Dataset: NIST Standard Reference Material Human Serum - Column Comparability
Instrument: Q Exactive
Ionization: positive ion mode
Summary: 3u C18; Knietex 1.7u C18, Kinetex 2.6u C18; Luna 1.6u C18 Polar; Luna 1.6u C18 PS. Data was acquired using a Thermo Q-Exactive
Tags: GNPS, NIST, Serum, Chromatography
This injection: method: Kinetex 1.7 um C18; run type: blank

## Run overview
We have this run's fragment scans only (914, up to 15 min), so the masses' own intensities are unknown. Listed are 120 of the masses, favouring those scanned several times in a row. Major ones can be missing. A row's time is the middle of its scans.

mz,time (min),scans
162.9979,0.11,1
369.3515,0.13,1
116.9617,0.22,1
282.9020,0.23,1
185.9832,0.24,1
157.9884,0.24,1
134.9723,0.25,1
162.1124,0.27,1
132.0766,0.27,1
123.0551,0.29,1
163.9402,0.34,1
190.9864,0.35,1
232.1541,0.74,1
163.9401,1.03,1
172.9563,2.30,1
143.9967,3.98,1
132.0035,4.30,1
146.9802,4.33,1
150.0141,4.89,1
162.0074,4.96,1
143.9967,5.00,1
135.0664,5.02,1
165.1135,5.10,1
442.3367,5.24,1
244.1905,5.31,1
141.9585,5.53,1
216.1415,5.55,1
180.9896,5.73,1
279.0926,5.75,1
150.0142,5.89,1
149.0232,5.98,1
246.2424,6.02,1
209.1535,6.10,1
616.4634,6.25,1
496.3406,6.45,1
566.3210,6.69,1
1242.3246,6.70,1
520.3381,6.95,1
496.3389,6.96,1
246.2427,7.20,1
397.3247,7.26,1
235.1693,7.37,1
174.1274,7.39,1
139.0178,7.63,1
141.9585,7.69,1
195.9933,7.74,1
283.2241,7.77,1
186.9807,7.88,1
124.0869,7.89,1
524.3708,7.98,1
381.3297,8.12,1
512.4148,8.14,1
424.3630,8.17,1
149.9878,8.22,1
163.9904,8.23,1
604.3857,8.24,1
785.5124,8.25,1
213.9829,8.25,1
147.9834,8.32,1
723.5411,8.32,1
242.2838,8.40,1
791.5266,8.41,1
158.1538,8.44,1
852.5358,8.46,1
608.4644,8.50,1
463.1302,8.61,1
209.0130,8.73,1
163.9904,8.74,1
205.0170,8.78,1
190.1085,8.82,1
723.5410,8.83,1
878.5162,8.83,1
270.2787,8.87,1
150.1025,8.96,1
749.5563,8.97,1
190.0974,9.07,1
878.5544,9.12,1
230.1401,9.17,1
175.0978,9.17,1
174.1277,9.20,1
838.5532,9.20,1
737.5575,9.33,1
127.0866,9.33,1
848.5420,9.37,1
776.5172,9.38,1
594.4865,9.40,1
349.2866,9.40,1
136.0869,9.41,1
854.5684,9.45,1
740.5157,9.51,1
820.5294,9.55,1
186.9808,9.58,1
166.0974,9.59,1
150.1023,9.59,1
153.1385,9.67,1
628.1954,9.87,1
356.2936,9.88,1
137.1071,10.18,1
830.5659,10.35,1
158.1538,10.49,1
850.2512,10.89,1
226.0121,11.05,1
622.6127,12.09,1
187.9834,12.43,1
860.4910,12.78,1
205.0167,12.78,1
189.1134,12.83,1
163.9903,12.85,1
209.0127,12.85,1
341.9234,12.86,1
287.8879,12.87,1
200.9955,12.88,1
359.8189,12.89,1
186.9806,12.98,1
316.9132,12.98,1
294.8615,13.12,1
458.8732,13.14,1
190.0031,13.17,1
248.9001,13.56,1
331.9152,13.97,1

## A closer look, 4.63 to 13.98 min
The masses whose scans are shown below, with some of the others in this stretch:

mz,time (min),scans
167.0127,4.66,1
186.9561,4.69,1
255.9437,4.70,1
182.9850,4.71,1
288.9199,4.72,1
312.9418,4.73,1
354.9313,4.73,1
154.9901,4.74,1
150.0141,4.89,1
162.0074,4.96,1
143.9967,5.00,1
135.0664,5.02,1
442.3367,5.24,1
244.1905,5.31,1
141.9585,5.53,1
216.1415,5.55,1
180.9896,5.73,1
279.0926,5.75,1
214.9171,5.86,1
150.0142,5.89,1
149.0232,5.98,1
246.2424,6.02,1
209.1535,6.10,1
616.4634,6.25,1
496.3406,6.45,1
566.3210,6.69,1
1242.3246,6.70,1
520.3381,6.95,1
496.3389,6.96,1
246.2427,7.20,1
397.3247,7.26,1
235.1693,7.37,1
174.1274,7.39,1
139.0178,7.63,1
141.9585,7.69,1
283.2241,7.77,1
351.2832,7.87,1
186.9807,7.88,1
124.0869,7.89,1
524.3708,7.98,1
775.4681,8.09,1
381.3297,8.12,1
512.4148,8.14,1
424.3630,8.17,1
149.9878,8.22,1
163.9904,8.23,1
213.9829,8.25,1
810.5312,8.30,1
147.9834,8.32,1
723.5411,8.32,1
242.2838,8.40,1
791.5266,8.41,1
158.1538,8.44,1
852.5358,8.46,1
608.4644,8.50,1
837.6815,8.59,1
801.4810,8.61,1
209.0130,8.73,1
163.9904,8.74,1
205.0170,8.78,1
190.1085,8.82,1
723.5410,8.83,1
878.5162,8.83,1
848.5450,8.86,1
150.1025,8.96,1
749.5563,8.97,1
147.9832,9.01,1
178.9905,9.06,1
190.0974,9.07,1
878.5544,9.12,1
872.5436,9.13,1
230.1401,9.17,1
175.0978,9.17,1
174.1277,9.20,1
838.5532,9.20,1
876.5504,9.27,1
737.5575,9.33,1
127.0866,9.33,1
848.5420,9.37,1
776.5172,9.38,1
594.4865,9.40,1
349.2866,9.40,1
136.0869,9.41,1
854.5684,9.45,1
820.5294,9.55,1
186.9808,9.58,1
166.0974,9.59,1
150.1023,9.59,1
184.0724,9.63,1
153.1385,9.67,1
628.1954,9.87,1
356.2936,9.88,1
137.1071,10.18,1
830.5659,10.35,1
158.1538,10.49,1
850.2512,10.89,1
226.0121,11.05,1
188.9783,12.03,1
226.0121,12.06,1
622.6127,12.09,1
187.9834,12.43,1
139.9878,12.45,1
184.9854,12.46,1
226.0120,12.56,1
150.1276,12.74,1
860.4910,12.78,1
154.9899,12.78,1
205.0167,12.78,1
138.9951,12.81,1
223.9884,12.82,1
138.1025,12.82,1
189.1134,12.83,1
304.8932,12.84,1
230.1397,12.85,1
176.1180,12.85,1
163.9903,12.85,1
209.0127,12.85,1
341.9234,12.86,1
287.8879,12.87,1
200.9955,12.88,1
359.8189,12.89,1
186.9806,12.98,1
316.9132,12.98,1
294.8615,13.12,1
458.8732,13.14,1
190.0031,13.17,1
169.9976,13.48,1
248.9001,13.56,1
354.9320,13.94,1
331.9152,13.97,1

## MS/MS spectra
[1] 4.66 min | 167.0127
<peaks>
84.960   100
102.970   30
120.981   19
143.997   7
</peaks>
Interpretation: Likely inorganic or metal-containing ion. (p = 0.80)

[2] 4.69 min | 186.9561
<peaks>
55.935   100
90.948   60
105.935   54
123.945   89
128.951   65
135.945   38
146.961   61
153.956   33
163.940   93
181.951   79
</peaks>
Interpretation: Likely inorganic or metal-containing ion. (p = 0.80)

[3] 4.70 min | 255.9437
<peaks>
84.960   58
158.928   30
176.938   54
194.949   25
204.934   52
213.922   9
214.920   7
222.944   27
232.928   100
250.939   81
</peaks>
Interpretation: Likely inorganic or metal-containing ion. (p = 0.80)

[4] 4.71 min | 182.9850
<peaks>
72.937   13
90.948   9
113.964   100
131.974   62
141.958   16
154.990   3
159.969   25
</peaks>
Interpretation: Likely inorganic or metal-containing ion. (p = 0.80)

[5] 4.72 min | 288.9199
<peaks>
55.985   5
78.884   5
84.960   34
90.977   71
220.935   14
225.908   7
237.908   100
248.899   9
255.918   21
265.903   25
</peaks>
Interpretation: Likely inorganic or metal-containing ion. (p = 0.80)

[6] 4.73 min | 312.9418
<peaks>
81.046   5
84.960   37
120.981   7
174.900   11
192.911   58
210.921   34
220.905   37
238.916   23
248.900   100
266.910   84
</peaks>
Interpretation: Likely inorganic or metal-containing ion. (p = 0.80)

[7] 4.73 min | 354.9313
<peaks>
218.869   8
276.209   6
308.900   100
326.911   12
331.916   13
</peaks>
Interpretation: Likely inorganic or metal-containing ion. (p = 0.80)

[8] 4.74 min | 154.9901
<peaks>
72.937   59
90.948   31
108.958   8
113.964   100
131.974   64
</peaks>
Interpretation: Likely inorganic or metal-containing ion. (p = 0.80)

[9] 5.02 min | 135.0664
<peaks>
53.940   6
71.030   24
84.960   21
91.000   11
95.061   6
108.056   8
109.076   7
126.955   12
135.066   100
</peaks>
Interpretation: Best ion formula, uncertain: C6H7N4+.

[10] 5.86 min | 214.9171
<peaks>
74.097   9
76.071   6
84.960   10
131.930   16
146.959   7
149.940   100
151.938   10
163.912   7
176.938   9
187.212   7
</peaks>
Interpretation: Likely inorganic or metal-containing ion. (p = 0.80)

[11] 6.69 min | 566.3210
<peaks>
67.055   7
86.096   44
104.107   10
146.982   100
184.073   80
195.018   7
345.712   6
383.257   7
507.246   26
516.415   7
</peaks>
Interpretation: Likely formula C28H50NO7P ([M+Na]+, ion C28H50NNaO7P+). (p = 0.87). Class: Glycerophospholipids. This scan alone may not settle the call.
Peak formulas, by exact mass:
- 67.055 C5H7+
- 86.096 C5H12N+
- 104.107 C5H14NO+
- 146.982 C2H5NaO4P+
- 195.018 C7H9NaO3P+
- 507.246 C25H41NaO7P+ (C3H9N lost)

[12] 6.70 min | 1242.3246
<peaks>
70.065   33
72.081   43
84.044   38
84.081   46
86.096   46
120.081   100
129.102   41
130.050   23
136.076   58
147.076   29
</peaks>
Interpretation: Not annotated.

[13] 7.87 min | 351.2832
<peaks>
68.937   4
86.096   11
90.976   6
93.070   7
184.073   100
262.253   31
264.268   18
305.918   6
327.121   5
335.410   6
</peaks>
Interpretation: Unassigned.

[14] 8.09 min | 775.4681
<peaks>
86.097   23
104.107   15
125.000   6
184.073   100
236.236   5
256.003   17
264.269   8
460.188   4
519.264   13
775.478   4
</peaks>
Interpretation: Not annotated.

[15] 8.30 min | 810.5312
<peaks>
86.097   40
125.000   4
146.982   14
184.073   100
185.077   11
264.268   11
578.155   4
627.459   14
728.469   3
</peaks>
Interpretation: Likely formula C44H76NO10P ([M+H]+, ion C44H77NO10P+). (p = 0.89). Class: Glycerophospholipids.
Candidates, with the chance of each:
- 0.04 CCCCCCCCCCCCCCCC(=O)OCC(COP(=O)([O-])OCC[N+](C)(C)C)OC(=O)CCCC=CCC1C=CC(=O)C1=CC1OC1CCCCC as [M+H]+
- 0.03 CCCCCC=CC=CC(=O)CCCCCCCC(=O)OC(COC(=O)CCCCCCCCc1oc(CCC)c(C)c1C)COP(=O)(O)OCC[N+](C)(C)C as [M+H]+
- 0.03 CCC=CCC(O)C=CC=CCCCCCCCC(=O)OC(COC(=O)CCCCCCCCc1oc(CCC)c(C)c1C)COP(=O)(O)OCC[N+](C)(C)C as [M+H]+
- 0.03 CCC=CCC(O)C=CC=CCCCCCCCC(=O)OCC(COP(=O)(O)OCC[N+](C)(C)C)OC(=O)CCCCCCCCc1oc(CCC)c(C)c1C as [M+H]+
- 0.87 not listed
Peak formulas, by exact mass:
- 86.097 C5H12N+
- 184.073 C5H15NO4P+
- 264.268 C18H34N+

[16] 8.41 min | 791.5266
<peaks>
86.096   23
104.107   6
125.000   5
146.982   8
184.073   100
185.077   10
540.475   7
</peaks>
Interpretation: Unknown.

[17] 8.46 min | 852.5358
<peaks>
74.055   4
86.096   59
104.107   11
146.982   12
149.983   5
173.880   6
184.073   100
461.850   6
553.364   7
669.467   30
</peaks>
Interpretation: Not annotated.

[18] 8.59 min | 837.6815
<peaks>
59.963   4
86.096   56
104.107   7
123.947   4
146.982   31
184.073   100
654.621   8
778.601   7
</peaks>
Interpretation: Best ion formula, uncertain: C47H95N2NaO6P+. (p = 0.65).
Peak formulas, by exact mass:
- 86.096 C5H12N+
- 104.107 C5H14NO+
- 146.982 C2H5NaO4P+

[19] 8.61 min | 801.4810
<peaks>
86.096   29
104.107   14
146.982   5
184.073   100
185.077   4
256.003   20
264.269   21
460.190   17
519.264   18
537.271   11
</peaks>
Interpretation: Unknown.

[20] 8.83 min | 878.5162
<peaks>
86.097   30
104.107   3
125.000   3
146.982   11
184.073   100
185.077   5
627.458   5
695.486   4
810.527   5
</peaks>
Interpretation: Best ion formula, uncertain: C45H78NNaO12P+. Another ion of the same compound would help confirm this. (p = 0.56).
Peak formulas, by exact mass:
- 86.097 C5H12N+
- 146.982 C2H5NaO4P+

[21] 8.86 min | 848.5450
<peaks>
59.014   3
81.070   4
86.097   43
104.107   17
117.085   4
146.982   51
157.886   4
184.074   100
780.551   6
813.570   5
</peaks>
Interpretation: Unassigned.

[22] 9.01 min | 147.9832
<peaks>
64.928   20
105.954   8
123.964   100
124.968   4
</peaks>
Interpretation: Likely inorganic or metal-containing ion. (p = 0.80)

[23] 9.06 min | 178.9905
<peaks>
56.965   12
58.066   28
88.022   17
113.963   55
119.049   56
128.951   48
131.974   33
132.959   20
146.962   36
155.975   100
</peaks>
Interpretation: Likely inorganic or metal-containing ion. (p = 0.80)

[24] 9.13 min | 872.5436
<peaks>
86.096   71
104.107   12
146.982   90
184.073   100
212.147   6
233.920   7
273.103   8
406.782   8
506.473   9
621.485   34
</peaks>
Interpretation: Unknown.

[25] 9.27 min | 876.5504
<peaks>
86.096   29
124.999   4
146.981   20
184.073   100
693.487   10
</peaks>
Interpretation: Best ion formula, uncertain: C50H80NNaO8P+. Another ion of the same compound would help confirm this. (p = 0.60).
Peak formulas, by exact mass:
- 86.096 C5H12N+
- 146.981 C2H5NaO4P+

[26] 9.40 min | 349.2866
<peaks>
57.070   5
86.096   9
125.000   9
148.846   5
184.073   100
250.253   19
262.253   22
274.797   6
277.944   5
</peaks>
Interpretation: Unknown.

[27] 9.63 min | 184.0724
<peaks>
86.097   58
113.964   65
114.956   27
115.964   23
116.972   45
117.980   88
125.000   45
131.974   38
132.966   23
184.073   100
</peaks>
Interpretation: The ion is C5H15NO4P+. Some main peaks are unassigned, so the spectrum may be mixed.

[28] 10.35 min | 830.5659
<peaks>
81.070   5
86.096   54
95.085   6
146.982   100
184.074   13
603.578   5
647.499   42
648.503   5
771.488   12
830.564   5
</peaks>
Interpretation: Likely formula C46H82NO8P ([M+Na]+, ion C46H82NNaO8P+). (p = 0.89). Class: Glycerophospholipids.
Peak formulas, by exact mass:
- 81.070 C6H9+
- 86.096 C5H12N+
- 95.085 C7H11+
- 146.982 C2H5NaO4P+
- 771.488 C43H73NaO8P+ (C3H9N lost)
- 830.564 C46H82NNaO8P+ precursor

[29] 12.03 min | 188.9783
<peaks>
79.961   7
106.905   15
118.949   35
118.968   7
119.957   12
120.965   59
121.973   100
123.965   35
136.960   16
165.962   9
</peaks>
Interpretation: Likely inorganic or metal-containing ion. (p = 0.80)

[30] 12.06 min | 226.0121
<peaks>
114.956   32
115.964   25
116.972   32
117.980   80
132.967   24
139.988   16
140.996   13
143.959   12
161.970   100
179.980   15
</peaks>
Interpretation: Likely inorganic or metal-containing ion. (p = 0.80)

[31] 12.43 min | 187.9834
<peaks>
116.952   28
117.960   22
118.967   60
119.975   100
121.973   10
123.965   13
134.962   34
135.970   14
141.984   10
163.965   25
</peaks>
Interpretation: Likely inorganic or metal-containing ion. (p = 0.80)

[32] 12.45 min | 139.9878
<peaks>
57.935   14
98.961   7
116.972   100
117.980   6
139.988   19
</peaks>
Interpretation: Likely inorganic or metal-containing ion. (p = 0.80)

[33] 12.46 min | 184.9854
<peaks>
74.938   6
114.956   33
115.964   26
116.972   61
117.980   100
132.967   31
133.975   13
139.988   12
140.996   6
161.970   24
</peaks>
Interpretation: Likely inorganic or metal-containing ion. (p = 0.80)

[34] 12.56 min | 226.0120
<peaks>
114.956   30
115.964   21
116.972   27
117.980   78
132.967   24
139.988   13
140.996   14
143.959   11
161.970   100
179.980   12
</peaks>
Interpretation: Likely inorganic or metal-containing ion. (p = 0.80)

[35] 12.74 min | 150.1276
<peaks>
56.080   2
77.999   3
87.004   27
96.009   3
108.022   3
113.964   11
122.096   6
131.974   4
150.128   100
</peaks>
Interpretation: Best ion formula, uncertain: C10H16N+.

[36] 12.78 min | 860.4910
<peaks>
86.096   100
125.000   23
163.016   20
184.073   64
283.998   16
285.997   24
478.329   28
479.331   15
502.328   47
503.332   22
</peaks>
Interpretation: No confident match or formula.

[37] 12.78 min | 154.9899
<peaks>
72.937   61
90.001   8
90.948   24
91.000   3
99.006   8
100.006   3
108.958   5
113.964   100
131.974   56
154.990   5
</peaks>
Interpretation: Likely inorganic or metal-containing ion. (p = 0.80)

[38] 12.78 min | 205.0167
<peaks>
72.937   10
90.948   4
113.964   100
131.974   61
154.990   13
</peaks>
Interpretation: Likely inorganic or metal-containing ion. (p = 0.80)

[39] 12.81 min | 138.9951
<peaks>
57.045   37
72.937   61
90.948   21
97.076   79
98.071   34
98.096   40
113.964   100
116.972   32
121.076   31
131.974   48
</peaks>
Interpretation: Likely inorganic or metal-containing ion. This scan alone may not settle the call. (p = 0.78)

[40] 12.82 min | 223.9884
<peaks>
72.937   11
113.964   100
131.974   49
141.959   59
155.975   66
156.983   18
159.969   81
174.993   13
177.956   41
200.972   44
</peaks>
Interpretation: Likely inorganic or metal-containing ion. (p = 0.80)

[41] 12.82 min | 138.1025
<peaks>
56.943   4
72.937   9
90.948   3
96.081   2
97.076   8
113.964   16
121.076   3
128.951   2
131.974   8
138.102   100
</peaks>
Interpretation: The ion is C7H12N3+.

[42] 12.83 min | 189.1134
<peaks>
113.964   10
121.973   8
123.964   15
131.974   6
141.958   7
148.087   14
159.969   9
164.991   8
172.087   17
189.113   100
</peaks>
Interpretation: Best ion formula, uncertain: C10H13N4+.

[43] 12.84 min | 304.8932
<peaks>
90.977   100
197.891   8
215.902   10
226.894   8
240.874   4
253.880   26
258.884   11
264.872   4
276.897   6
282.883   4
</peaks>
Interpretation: Likely inorganic or metal-containing ion. (p = 0.80)

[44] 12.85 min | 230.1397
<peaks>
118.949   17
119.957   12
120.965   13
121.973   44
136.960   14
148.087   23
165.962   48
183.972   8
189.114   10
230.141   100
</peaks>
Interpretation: Best ion formula, uncertain: C12H16N5+. This scan alone may not settle the call. Some main peaks are unassigned, so the spectrum may be mixed.

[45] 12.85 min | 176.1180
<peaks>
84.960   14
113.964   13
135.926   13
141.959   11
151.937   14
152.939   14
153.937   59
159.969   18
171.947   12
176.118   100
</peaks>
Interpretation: Best ion formula, uncertain: C10H14N3+.

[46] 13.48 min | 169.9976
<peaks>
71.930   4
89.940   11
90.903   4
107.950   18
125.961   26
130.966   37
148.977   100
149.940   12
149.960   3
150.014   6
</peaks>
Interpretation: Likely inorganic or metal-containing ion. (p = 0.80)

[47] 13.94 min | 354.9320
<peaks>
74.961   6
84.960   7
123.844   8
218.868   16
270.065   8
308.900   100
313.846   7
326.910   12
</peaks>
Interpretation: Likely inorganic or metal-containing ion. This scan alone may not settle the call. (p = 0.78)

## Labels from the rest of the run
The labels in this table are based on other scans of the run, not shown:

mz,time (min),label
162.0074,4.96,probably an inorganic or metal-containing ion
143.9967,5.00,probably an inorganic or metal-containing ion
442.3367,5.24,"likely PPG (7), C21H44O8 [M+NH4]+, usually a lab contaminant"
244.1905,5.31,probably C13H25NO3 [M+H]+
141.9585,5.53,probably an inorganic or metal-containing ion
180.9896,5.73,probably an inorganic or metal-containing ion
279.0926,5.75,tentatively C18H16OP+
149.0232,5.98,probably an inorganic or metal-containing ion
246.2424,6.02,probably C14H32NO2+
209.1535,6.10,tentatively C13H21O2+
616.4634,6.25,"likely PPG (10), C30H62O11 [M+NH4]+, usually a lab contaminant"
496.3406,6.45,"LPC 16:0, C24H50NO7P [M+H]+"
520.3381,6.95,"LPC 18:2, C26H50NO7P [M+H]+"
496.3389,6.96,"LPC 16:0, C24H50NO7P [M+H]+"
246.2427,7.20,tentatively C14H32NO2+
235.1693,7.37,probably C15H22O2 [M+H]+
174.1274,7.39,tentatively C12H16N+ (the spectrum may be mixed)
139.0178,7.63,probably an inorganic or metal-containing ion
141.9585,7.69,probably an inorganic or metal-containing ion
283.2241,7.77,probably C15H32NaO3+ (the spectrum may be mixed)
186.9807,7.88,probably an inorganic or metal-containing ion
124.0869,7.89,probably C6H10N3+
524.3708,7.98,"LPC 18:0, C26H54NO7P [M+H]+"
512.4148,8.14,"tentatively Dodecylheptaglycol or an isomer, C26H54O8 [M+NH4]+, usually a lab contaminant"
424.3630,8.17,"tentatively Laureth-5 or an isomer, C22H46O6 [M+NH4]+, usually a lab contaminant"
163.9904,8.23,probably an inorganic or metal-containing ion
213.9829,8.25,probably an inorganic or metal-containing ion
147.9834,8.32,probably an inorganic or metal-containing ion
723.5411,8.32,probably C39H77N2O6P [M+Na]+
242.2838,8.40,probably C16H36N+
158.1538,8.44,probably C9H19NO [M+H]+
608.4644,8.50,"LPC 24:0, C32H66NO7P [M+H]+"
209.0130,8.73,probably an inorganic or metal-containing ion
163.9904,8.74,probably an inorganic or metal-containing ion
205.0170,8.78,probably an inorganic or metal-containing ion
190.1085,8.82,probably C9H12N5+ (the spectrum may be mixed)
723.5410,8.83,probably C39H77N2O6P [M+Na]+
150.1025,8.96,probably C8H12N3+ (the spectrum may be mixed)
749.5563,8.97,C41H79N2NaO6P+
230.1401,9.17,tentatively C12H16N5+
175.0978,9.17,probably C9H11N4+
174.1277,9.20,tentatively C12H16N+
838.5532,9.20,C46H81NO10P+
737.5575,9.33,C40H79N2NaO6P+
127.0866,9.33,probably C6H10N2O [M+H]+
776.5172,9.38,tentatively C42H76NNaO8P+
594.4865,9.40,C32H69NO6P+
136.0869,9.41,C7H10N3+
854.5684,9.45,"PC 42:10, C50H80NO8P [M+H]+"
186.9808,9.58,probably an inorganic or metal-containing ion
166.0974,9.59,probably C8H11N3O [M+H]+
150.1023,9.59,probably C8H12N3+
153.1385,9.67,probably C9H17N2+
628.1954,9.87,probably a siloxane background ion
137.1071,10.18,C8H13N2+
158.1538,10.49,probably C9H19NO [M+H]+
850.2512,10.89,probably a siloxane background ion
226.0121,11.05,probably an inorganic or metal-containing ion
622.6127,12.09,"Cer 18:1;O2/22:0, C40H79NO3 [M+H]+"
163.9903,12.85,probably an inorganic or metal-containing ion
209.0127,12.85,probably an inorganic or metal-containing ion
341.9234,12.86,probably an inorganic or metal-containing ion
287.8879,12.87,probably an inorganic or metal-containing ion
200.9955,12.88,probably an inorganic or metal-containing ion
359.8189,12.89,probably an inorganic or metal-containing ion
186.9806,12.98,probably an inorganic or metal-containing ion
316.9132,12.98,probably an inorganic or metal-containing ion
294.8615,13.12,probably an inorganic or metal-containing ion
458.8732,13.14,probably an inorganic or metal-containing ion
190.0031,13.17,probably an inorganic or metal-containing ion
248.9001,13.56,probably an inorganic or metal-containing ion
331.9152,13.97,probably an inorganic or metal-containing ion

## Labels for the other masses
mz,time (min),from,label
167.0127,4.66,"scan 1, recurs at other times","probably an inorganic or metal-containing ion (perhaps background, or a peak's tail)"
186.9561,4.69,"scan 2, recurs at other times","probably an inorganic or metal-containing ion (perhaps background, or a peak's tail)"
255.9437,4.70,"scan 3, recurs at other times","probably an inorganic or metal-containing ion (perhaps background, or a peak's tail)"
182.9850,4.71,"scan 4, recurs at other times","probably an inorganic or metal-containing ion (perhaps background, or a peak's tail)"
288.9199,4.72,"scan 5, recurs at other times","probably an inorganic or metal-containing ion (perhaps background, or a peak's tail)"
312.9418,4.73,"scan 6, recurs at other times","probably an inorganic or metal-containing ion (perhaps background, or a peak's tail)"
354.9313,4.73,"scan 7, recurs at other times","probably an inorganic or metal-containing ion (perhaps background, or a peak's tail)"
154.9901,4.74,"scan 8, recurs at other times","probably an inorganic or metal-containing ion (perhaps background, or a peak's tail)"
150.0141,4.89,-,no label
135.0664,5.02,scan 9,tentatively C6H7N4+
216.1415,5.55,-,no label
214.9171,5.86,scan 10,probably an inorganic or metal-containing ion
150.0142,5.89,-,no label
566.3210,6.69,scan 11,probably C28H50NO7P [M+Na]+
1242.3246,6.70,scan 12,no label
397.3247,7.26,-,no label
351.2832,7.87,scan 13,no label
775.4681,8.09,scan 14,no label
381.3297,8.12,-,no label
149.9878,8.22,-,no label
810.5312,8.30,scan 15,probably C44H76NO10P [M+H]+
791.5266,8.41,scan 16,no label
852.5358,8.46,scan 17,no label
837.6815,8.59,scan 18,tentatively C47H95N2NaO6P+
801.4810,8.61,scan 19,no label
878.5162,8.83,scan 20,tentatively C45H78NNaO12P+
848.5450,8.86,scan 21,no label
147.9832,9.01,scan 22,probably an inorganic or metal-containing ion
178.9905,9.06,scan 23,probably an inorganic or metal-containing ion
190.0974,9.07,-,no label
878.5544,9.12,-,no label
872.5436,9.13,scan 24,no label
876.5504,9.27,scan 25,tentatively C50H80NNaO8P+
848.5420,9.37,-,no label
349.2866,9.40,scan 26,no label
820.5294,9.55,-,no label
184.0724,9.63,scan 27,probably C5H15NO4P+ (the spectrum may be mixed)
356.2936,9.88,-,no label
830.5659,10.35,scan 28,probably C46H82NO8P [M+Na]+
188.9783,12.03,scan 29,probably an inorganic or metal-containing ion
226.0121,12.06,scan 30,probably an inorganic or metal-containing ion
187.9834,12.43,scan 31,probably an inorganic or metal-containing ion
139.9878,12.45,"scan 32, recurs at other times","probably an inorganic or metal-containing ion (perhaps background, or a peak's tail)"
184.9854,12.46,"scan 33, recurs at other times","probably an inorganic or metal-containing ion (perhaps background, or a peak's tail)"
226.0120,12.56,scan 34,probably an inorganic or metal-containing ion
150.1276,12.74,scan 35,tentatively C10H16N+
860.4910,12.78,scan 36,no label
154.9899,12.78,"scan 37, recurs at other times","probably an inorganic or metal-containing ion (perhaps background, or a peak's tail)"
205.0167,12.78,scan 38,probably an inorganic or metal-containing ion
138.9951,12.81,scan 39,probably an inorganic or metal-containing ion
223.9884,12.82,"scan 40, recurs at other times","probably an inorganic or metal-containing ion (perhaps background, or a peak's tail)"
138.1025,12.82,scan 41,probably C7H12N3+
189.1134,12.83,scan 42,tentatively C10H13N4+
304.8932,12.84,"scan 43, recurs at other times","probably an inorganic or metal-containing ion (perhaps background, or a peak's tail)"
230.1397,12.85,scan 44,tentatively C12H16N5+ (the spectrum may be mixed)
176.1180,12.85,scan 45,tentatively C10H14N3+
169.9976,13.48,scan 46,probably an inorganic or metal-containing ion
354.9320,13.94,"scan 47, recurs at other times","probably an inorganic or metal-containing ion (perhaps background, or a peak's tail)"